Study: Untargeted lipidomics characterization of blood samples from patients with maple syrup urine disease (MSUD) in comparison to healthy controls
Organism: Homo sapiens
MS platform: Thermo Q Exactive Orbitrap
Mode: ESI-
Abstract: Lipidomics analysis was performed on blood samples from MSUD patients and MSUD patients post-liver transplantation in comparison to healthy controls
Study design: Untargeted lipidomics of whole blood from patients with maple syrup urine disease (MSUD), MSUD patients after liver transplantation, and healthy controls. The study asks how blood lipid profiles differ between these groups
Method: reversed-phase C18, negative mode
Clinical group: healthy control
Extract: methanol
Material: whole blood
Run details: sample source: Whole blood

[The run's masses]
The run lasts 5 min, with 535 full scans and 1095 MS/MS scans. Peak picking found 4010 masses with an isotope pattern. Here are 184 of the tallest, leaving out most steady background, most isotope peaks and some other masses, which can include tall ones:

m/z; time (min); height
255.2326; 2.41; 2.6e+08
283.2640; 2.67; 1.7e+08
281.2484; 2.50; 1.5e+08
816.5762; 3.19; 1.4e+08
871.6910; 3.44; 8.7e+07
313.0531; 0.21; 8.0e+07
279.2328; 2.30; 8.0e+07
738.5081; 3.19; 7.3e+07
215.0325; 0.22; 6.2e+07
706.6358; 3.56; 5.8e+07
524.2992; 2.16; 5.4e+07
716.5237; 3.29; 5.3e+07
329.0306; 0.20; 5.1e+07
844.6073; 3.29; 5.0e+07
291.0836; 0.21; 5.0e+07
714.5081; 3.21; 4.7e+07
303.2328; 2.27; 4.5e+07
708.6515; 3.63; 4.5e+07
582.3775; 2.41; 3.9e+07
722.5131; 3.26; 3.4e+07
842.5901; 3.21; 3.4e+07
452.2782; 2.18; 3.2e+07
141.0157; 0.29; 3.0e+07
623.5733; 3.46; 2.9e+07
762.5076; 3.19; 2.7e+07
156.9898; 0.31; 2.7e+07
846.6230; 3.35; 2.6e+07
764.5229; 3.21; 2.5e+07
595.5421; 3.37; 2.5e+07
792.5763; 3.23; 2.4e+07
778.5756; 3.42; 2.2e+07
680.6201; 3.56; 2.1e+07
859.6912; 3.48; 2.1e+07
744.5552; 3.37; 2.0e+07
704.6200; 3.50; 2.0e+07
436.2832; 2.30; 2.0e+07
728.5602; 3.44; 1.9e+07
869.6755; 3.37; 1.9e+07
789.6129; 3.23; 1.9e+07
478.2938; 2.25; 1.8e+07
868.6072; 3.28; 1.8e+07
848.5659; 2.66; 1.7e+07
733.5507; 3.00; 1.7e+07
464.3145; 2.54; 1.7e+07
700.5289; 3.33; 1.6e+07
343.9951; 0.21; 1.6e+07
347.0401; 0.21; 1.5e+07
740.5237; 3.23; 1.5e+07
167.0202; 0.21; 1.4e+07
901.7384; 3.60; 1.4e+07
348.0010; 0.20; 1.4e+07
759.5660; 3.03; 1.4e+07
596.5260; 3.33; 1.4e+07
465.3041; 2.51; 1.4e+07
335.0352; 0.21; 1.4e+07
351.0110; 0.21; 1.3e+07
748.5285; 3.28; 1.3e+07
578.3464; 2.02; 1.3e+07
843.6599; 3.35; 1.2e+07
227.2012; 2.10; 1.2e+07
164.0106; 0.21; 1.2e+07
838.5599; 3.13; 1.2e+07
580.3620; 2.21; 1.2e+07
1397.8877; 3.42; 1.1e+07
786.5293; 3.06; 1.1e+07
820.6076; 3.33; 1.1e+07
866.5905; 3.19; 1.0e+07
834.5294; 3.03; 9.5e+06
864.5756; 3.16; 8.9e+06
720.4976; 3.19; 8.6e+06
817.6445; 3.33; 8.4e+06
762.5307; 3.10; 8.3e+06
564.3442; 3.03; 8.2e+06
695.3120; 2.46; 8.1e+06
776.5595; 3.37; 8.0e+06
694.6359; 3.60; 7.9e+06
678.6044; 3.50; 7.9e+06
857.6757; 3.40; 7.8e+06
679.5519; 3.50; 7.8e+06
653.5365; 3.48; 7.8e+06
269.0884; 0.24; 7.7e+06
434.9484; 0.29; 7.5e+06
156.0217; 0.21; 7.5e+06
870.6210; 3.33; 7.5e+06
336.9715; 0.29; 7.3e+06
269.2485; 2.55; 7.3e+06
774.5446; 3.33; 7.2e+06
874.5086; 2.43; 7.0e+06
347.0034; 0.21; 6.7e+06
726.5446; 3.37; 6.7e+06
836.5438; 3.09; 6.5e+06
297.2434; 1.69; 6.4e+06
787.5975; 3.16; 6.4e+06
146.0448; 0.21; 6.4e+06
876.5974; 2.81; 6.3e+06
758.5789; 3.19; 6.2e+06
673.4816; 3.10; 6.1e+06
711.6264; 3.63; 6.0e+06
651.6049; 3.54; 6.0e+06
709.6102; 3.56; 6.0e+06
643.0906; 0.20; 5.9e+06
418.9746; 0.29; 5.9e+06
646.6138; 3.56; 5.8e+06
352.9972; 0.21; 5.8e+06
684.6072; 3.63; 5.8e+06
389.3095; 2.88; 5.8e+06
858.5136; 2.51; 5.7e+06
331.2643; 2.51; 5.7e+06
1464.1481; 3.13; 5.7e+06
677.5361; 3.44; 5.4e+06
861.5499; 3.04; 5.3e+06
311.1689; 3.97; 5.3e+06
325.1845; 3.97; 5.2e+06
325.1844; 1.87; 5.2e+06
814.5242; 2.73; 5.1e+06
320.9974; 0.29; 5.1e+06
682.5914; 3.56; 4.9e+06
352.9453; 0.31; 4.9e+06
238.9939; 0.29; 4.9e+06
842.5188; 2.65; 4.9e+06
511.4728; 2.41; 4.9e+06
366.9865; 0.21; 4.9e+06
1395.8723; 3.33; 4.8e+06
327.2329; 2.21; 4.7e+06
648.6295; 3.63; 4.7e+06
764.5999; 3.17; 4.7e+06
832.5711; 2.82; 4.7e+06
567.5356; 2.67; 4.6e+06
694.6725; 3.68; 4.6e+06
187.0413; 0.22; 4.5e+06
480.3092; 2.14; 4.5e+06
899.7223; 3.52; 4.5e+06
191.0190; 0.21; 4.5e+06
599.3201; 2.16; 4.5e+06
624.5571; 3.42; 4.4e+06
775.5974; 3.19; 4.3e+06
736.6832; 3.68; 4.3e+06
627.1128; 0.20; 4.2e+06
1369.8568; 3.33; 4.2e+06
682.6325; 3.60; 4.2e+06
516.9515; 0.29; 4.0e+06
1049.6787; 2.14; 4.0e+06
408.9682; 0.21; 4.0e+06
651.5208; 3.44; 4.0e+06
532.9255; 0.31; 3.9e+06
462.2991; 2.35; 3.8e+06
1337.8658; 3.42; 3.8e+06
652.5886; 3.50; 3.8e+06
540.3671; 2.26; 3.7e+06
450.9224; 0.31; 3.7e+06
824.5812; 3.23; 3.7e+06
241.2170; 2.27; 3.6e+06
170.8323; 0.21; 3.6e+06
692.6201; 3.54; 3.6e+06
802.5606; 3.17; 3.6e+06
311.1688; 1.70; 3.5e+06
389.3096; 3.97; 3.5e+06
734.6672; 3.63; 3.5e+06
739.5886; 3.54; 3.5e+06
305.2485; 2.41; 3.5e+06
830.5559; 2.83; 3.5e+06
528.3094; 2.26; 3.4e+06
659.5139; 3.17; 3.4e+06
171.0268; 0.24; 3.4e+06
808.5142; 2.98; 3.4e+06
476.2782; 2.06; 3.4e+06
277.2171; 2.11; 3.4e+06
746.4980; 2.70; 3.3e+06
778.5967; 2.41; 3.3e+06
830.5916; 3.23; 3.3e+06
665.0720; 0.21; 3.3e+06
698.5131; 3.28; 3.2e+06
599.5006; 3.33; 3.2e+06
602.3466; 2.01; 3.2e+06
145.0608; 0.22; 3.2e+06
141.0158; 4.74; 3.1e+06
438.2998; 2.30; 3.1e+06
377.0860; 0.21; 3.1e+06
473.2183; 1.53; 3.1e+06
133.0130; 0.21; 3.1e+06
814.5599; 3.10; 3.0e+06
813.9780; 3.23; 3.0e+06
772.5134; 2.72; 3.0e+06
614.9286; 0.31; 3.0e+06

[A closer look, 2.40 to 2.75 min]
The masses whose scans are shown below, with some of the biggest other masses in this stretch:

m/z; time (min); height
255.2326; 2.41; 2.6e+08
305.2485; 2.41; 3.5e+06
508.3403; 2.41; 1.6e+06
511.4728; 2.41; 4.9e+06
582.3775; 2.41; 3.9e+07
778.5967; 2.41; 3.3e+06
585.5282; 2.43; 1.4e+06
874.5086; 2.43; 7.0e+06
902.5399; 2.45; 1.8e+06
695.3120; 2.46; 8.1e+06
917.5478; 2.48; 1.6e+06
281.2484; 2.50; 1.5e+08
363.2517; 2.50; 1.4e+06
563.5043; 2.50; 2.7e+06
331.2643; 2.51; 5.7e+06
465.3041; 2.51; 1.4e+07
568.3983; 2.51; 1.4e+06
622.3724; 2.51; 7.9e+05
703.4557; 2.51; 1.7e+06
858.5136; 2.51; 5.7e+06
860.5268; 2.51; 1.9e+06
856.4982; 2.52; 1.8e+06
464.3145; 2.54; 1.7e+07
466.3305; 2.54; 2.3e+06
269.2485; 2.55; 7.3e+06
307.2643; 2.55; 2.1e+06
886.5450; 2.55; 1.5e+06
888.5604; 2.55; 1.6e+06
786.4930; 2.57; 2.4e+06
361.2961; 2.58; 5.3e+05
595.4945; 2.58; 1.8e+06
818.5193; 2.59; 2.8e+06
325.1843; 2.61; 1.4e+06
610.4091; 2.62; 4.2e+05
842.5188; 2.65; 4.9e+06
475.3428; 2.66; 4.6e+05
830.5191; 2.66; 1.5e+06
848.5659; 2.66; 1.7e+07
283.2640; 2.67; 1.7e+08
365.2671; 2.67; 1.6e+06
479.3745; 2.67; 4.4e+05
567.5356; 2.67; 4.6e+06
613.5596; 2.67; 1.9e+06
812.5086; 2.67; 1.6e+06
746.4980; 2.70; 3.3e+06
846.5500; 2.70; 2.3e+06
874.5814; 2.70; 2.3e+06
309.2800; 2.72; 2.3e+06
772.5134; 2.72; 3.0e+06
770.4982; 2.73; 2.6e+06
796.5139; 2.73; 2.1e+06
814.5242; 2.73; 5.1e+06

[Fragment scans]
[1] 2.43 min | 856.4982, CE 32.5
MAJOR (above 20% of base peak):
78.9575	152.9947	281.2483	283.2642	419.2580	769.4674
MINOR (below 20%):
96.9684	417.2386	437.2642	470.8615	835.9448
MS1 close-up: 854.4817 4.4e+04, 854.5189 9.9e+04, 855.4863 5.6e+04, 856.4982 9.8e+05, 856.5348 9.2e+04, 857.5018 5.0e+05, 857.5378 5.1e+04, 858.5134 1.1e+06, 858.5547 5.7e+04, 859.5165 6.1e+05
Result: Tentative composition C44H75NO13P-.
Annotated peaks: 96.9684 H2O4P- | 152.9947 C3H6O5P- | 281.2483 C18H33O2- | 283.2642 C18H35O2- | 417.2386 C21H38O6P- | 419.2580 C28H35O3-

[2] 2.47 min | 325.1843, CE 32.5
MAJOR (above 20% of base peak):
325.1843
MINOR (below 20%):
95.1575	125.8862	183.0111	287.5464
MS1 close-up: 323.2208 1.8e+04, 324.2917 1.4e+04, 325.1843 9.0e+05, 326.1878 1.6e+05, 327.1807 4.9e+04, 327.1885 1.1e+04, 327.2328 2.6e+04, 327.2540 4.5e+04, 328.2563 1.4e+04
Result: Likely formula C18H30O3S ([M-H]-, ion C18H29O3S-). Class: Benzene and substituted derivatives. This scan alone may not settle the call.
Chance of each structure for C18H30O3S [M-H]-: 4-dodecan-3-ylbenzenesulfonic acid, CCCCCCCCCC(CC)c1ccc(S(=O)(=O)O)cc1, p=16% | 4-dodecan-6-ylbenzenesulfonic acid, CCCCCCC(CCCCC)c1ccc(S(=O)(=O)O)cc1, p=11% | 4-dodecan-2-ylbenzenesulfonic acid, CCCCCCCCCCC(C)c1ccc(S(=O)(=O)O)cc1, p=6% | Dodecylbenzenesulfonic acid, CCCCCCCCCCCCc1ccc(S(=O)(=O)O)cc1, p=5% | something else, p=62%
Annotated peaks: 183.0111 C8H7O3S- | 325.1843 precursor

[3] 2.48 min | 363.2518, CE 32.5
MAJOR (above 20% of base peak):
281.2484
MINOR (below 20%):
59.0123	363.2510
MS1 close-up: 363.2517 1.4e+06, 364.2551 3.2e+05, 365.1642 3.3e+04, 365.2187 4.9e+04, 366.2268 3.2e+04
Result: Tentative composition C20H36NaO4-. Another ion of the same compound would help confirm this.
Annotated peaks: 281.2484 C18H33O2- (C2H3NaO2 lost) | 363.2510 precursor

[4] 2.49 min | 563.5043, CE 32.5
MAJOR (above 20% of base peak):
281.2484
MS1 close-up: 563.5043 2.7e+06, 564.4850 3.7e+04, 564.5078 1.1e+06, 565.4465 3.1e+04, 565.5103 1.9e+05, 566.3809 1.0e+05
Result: Composition C36H67O4-; not identified further. This scan alone may not settle the call.
Annotated peaks: 281.2484 C18H33O2-

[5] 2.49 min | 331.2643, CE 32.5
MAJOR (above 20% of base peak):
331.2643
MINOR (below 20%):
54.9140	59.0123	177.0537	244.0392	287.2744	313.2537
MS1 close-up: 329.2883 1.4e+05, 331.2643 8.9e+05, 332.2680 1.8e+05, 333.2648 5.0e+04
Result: Tentative composition C22H35O2-. This scan alone may not settle the call.

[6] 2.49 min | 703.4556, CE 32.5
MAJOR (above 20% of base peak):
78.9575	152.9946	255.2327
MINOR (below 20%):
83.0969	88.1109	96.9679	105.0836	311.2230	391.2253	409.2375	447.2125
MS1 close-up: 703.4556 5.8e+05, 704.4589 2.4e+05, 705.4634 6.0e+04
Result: A weak lead: PA 34:2;O2, C37H69O10P, [M-H]-.
Annotated peaks: 152.9946 C3H6O5P- | 255.2327 C16H31O2- | 391.2253 C19H36O6P-

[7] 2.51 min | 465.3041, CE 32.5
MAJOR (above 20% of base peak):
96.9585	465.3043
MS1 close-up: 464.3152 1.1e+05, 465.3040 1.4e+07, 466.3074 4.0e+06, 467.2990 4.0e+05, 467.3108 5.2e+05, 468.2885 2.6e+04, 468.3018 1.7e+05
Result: Tentative composition C27H45O4S-. This scan alone may not settle the call. Some main peaks are unassigned, so the spectrum may be mixed.

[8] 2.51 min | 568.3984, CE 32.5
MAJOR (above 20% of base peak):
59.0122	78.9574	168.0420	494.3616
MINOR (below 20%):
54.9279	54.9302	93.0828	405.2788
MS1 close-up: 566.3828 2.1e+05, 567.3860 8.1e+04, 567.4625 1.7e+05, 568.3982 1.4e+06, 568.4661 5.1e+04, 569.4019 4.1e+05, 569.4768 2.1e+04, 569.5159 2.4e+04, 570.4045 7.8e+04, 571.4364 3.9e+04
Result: Likely formula C26H56NO6P ([M+CH3COO]-, ion C28H59NO8P-).

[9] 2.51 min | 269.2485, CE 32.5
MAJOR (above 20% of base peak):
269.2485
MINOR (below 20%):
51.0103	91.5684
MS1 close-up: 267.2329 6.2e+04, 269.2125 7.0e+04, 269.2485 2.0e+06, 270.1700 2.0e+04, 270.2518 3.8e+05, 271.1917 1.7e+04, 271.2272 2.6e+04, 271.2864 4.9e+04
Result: Tentative composition C17H33O2-. This scan alone may not settle the call.

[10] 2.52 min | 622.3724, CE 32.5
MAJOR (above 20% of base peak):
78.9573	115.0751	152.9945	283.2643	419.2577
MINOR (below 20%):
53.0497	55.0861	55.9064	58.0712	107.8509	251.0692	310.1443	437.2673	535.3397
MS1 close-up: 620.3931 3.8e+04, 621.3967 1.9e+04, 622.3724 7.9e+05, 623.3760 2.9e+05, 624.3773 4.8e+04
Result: Appears at about the same time as scan 8, and together they fit one molecule, C26H56NO6P, as [M+CH3COO]- there and [M+CF3COO]- here. Going by this scan only: The fragments point to phosphatidylserine: PS 6:0_18:0, C30H58NO10P, [M-H]-.
Annotated peaks: 115.0751 C6H11O2- | 152.9945 C3H6O5P- | 251.0692 C9H16O6P- | 283.2643 C18H35O2- | 310.1443 C19H20NO3- | 535.3397 C27H52O8P- (C3H5NO2 lost)

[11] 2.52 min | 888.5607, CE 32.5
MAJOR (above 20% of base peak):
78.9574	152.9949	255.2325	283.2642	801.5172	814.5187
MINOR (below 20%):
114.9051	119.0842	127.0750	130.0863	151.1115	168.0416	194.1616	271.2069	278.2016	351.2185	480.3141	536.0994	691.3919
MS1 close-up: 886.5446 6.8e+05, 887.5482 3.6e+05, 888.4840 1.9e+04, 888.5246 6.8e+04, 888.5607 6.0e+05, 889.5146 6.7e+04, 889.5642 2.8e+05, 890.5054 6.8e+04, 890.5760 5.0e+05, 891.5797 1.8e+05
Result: Likely formula C44H80NO11P ([M+CH3COO]-, ion C46H83NO13P-).
Chance of each structure for C44H81NO11P [M+CH3COO]-: CCCCCCCCCCCCCCCC(=O)OCC(COP(=O)(O)OCC[N+](C)(C)C)OC(=O)CCCC=CCC(C=O)C(C=CC(O)CCCCC)C(C)=O, p=10% | p-isopge2-pc, CCCCCCCCCCCCCCCC(=O)OCC(COP(=O)(O)OCC[N+](C)(C)C)OC(=O)CCCC=CCC1C(=O)CC(O)C1C=CC(O)CCCCC, p=6% | something else, p=84%
Annotated peaks: 130.0863 C6H12NO2- | 151.1115 C10H15O- | 152.9949 C3H6O5P- | 255.2325 C16H31O2- | 283.2642 C18H35O2- | 351.2185 C23H29NO2-•

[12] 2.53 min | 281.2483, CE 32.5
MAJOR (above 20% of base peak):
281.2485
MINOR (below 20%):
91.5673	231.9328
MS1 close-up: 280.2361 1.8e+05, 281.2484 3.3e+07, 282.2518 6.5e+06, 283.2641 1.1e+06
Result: Tentative composition C18H33O2-. Possibly formed in the source.

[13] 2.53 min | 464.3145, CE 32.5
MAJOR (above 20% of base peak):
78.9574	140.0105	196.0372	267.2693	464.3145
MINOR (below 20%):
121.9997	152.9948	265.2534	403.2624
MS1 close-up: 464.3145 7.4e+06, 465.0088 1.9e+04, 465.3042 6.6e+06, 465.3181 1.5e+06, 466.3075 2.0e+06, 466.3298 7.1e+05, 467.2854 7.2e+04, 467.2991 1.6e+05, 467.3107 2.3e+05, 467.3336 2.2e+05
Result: Composition C23H47NO6P-; not identified further. Class: Glycerophospholipids.
Annotated peaks: 140.0105 C2H7NO4P- | 152.9948 C3H6O5P- | 196.0372 C5H11NO5P- | 267.2693 C18H35O- | 464.3145 precursor

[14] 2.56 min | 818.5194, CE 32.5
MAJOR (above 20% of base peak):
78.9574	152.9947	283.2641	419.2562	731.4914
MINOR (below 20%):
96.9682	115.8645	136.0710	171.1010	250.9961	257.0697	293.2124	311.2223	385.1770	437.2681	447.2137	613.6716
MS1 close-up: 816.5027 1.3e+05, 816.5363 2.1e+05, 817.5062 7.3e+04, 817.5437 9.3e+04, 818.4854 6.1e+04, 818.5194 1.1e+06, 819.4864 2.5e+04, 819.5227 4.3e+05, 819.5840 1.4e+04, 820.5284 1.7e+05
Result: Composition C42H77NO12P-; not identified further.
Annotated peaks: 152.9947 C3H6O5P- | 283.2641 C18H35O2- | 311.2223 C18H31O4- | 419.2562 C21H40O6P- | 437.2681 C28H37O4- | 447.2137 C21H36O8P-

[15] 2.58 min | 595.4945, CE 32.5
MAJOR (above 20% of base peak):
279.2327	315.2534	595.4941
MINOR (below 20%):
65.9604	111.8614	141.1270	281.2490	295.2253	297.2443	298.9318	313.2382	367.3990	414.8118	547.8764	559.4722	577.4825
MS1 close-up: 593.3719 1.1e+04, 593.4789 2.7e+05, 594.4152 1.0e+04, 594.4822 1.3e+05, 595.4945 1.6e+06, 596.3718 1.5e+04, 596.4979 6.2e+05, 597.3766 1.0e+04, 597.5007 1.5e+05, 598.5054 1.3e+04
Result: Composition C36H67O6-; not identified further.
Annotated peaks: 141.1270 C9H17O- | 279.2327 C18H31O2- | 313.2382 C18H33O4- | 315.2534 C18H35O4- | 559.4722 C36H63O4- (2 H2O lost) | 577.4825 C36H65O5- (H2O lost) | 595.4941 precursor

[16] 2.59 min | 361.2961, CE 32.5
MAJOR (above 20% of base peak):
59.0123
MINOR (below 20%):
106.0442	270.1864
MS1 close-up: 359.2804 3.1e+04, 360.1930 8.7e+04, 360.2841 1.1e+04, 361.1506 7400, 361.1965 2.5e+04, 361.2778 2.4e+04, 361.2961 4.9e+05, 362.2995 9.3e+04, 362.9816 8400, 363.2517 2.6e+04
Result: Tentative composition C20H41O5-. Some main peaks are unassigned, so the spectrum may be mixed.

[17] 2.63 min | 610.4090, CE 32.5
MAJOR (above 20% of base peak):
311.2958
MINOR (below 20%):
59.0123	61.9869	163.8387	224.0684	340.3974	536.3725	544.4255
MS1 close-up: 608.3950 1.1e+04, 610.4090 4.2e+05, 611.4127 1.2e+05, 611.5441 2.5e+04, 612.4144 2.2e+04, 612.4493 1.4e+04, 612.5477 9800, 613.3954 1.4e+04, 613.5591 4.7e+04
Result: Composition C30H61NO9P-; not identified further.

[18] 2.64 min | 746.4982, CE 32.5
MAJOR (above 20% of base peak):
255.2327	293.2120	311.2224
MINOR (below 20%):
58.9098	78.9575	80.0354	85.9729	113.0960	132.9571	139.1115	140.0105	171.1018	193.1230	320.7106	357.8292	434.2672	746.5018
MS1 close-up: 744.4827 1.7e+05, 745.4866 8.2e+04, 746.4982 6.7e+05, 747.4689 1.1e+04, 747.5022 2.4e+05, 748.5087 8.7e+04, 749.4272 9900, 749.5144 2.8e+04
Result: Likely formula C39H74NO10P ([M-H]-, ion C39H73NO10P-). Class: Glycerophospholipids.
Annotated peaks: 80.0354 CH6NO3- | 113.0960 C7H13O- | 139.1115 C9H15O- | 140.0105 C2H7NO4P- | 171.1018 C9H15O3- | 193.1230 C12H17O2- | 255.2327 C16H31O2- | 293.2120 C18H29O3- | 311.2224 C18H31O4- | 434.2672 C21H41NO6P- | 746.5018 precursor

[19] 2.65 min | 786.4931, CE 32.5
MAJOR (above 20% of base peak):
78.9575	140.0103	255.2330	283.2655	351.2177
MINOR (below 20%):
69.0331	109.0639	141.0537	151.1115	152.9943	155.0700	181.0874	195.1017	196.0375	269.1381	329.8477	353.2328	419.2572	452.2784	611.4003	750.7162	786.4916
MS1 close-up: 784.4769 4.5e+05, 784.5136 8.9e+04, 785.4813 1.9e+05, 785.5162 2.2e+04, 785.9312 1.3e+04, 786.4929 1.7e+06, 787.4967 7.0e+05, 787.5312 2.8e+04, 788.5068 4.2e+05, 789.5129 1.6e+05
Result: Likely formula C41H74NO11P ([M-H]-, ion C41H73NO11P-).
Annotated peaks: 140.0103 C6H4O4-• | 151.1115 C10H15O- | 155.0700 C8H11O3- | 181.0874 C10H13O3- | 195.1017 C11H15O3- | 196.0375 C5H11NO5P- | 255.2330 C16H31O2- | 269.1381 C14H21O5- | 353.2328 C20H33O5- | 419.2572 C28H35O3- | 786.4916 precursor

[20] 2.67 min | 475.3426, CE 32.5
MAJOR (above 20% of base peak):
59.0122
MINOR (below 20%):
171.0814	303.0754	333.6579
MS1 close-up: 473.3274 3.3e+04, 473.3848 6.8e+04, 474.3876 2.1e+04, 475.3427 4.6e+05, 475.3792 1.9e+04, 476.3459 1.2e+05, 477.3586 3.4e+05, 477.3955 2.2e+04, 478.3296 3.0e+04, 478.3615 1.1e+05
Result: Tentative composition C29H47O5-. Some main peaks are unassigned, so the spectrum may be mixed.

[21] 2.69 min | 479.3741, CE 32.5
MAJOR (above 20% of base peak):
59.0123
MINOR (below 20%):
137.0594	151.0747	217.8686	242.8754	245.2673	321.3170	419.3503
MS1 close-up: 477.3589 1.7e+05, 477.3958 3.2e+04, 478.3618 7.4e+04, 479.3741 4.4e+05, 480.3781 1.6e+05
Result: Tentative composition C29H51O5-. Some main peaks are unassigned, so the spectrum may be mixed.

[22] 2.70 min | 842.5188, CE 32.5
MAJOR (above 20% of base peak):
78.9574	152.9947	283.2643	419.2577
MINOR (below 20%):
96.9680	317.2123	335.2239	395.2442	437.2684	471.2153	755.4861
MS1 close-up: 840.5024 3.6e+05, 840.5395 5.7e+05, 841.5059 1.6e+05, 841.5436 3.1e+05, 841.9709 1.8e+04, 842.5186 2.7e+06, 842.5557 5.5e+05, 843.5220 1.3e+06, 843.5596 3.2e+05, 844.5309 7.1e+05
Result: Composition C44H77NO12P-; not identified further.
Annotated peaks: 152.9947 C3H6O5P- | 283.2643 C18H35O2- | 419.2577 C28H35O3- | 437.2684 C28H37O4- | 755.4861 C41H72O10P- (C3H5NO2 lost)

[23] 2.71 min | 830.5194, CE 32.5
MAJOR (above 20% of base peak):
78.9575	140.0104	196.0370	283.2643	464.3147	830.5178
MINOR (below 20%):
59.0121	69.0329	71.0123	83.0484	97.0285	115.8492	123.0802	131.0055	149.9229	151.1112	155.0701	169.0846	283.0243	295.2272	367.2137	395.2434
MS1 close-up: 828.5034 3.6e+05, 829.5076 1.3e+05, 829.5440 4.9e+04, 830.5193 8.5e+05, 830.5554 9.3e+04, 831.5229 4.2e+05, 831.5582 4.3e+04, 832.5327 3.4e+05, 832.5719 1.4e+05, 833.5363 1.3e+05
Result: Composition C43H77NO12P-; not identified further.
Annotated peaks: 97.0285 C5H5O2- | 123.0802 C8H11O- | 140.0104 C2H7NO4P- | 155.0701 C8H11O3- | 196.0370 C5H11NO5P- | 283.2643 C18H35O2- | 295.2272 C18H31O3- | 367.2137 C23H29NO3-• | 395.2434 C22H35O6- | 830.5178 precursor

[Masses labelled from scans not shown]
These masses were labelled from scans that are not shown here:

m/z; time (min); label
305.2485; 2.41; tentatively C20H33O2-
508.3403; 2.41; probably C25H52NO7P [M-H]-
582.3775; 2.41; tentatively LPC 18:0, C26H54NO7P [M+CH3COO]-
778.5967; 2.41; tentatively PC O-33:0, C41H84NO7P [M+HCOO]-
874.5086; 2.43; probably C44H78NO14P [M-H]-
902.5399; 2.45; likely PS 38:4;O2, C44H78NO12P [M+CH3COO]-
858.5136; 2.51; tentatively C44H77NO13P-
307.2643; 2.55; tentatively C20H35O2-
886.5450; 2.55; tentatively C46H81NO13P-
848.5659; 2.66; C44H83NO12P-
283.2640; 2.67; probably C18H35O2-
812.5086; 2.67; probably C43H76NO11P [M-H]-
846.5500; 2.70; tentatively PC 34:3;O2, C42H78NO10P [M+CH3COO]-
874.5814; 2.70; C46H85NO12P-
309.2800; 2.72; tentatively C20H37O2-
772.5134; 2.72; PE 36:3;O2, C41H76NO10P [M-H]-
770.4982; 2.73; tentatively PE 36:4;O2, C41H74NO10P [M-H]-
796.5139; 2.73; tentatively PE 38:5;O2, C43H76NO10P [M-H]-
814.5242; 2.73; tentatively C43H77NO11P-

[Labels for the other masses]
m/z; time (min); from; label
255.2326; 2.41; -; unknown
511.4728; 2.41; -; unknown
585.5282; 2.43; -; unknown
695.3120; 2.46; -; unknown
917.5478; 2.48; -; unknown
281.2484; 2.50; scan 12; tentatively C18H33O2-, which with 363.2517 and 563.5043 fits [M-H]- of C18H34O2
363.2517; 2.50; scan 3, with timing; probably [M-H+CH3COONa]- of the molecule that gives 281.2484 (tentatively C18H34O2)
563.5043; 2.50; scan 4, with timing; probably [2M-H]- of the molecule that gives 281.2484 (tentatively C18H34O2)
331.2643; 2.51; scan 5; tentatively C22H35O2-
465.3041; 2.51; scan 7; tentatively C27H45O4S- (the spectrum may be mixed)
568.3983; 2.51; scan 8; probably C26H56NO6P [M+CH3COO]-
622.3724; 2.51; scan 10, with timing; PS 6:0_18:0, C30H58NO10P [M-H]-, though it may just be [M+CF3COO]- of the molecule that gives 568.3983 (C26H56NO6P)
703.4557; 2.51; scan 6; tentatively PA 34:2;O2, C37H69O10P [M-H]-
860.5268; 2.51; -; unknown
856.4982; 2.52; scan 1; tentatively C44H75NO13P-
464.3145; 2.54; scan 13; C23H47NO6P-
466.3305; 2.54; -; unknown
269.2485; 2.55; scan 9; tentatively C17H33O2-
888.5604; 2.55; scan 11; probably C44H80NO11P [M+CH3COO]-
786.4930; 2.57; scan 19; probably C41H74NO11P [M-H]-
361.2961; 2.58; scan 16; tentatively C20H41O5- (the spectrum may be mixed)
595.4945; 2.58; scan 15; C36H67O6-
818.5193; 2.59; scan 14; C42H77NO12P-
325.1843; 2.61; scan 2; probably C18H30O3S [M-H]-
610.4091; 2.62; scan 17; probably C30H61NO9P-
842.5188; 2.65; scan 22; C44H77NO12P-
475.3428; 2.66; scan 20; tentatively C29H47O5- (the spectrum may be mixed)
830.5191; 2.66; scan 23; C43H77NO12P-
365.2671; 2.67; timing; probably [M-H+CH3COONa]- of the molecule that gives 283.2640 (C18H36O2)
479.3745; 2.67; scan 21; tentatively C29H51O5- (the spectrum may be mixed)
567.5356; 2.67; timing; probably [2M-H]- of the molecule that gives 283.2640 (C18H36O2)
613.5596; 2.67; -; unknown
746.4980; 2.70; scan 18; probably C39H74NO10P [M-H]-

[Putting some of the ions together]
- At 2.50 min, 3 masses probably come from one molecule, C18H34O2: 281.2484 [M-H]-, 363.2517 [M-H+CH3COONa]- and 563.5043 [2M-H]-.
- At 2.67 min, 3 masses probably come from one molecule, C18H36O2: 283.2640 [M-H]-, 365.2671 [M-H+CH3COONa]- and 567.5356 [2M-H]-.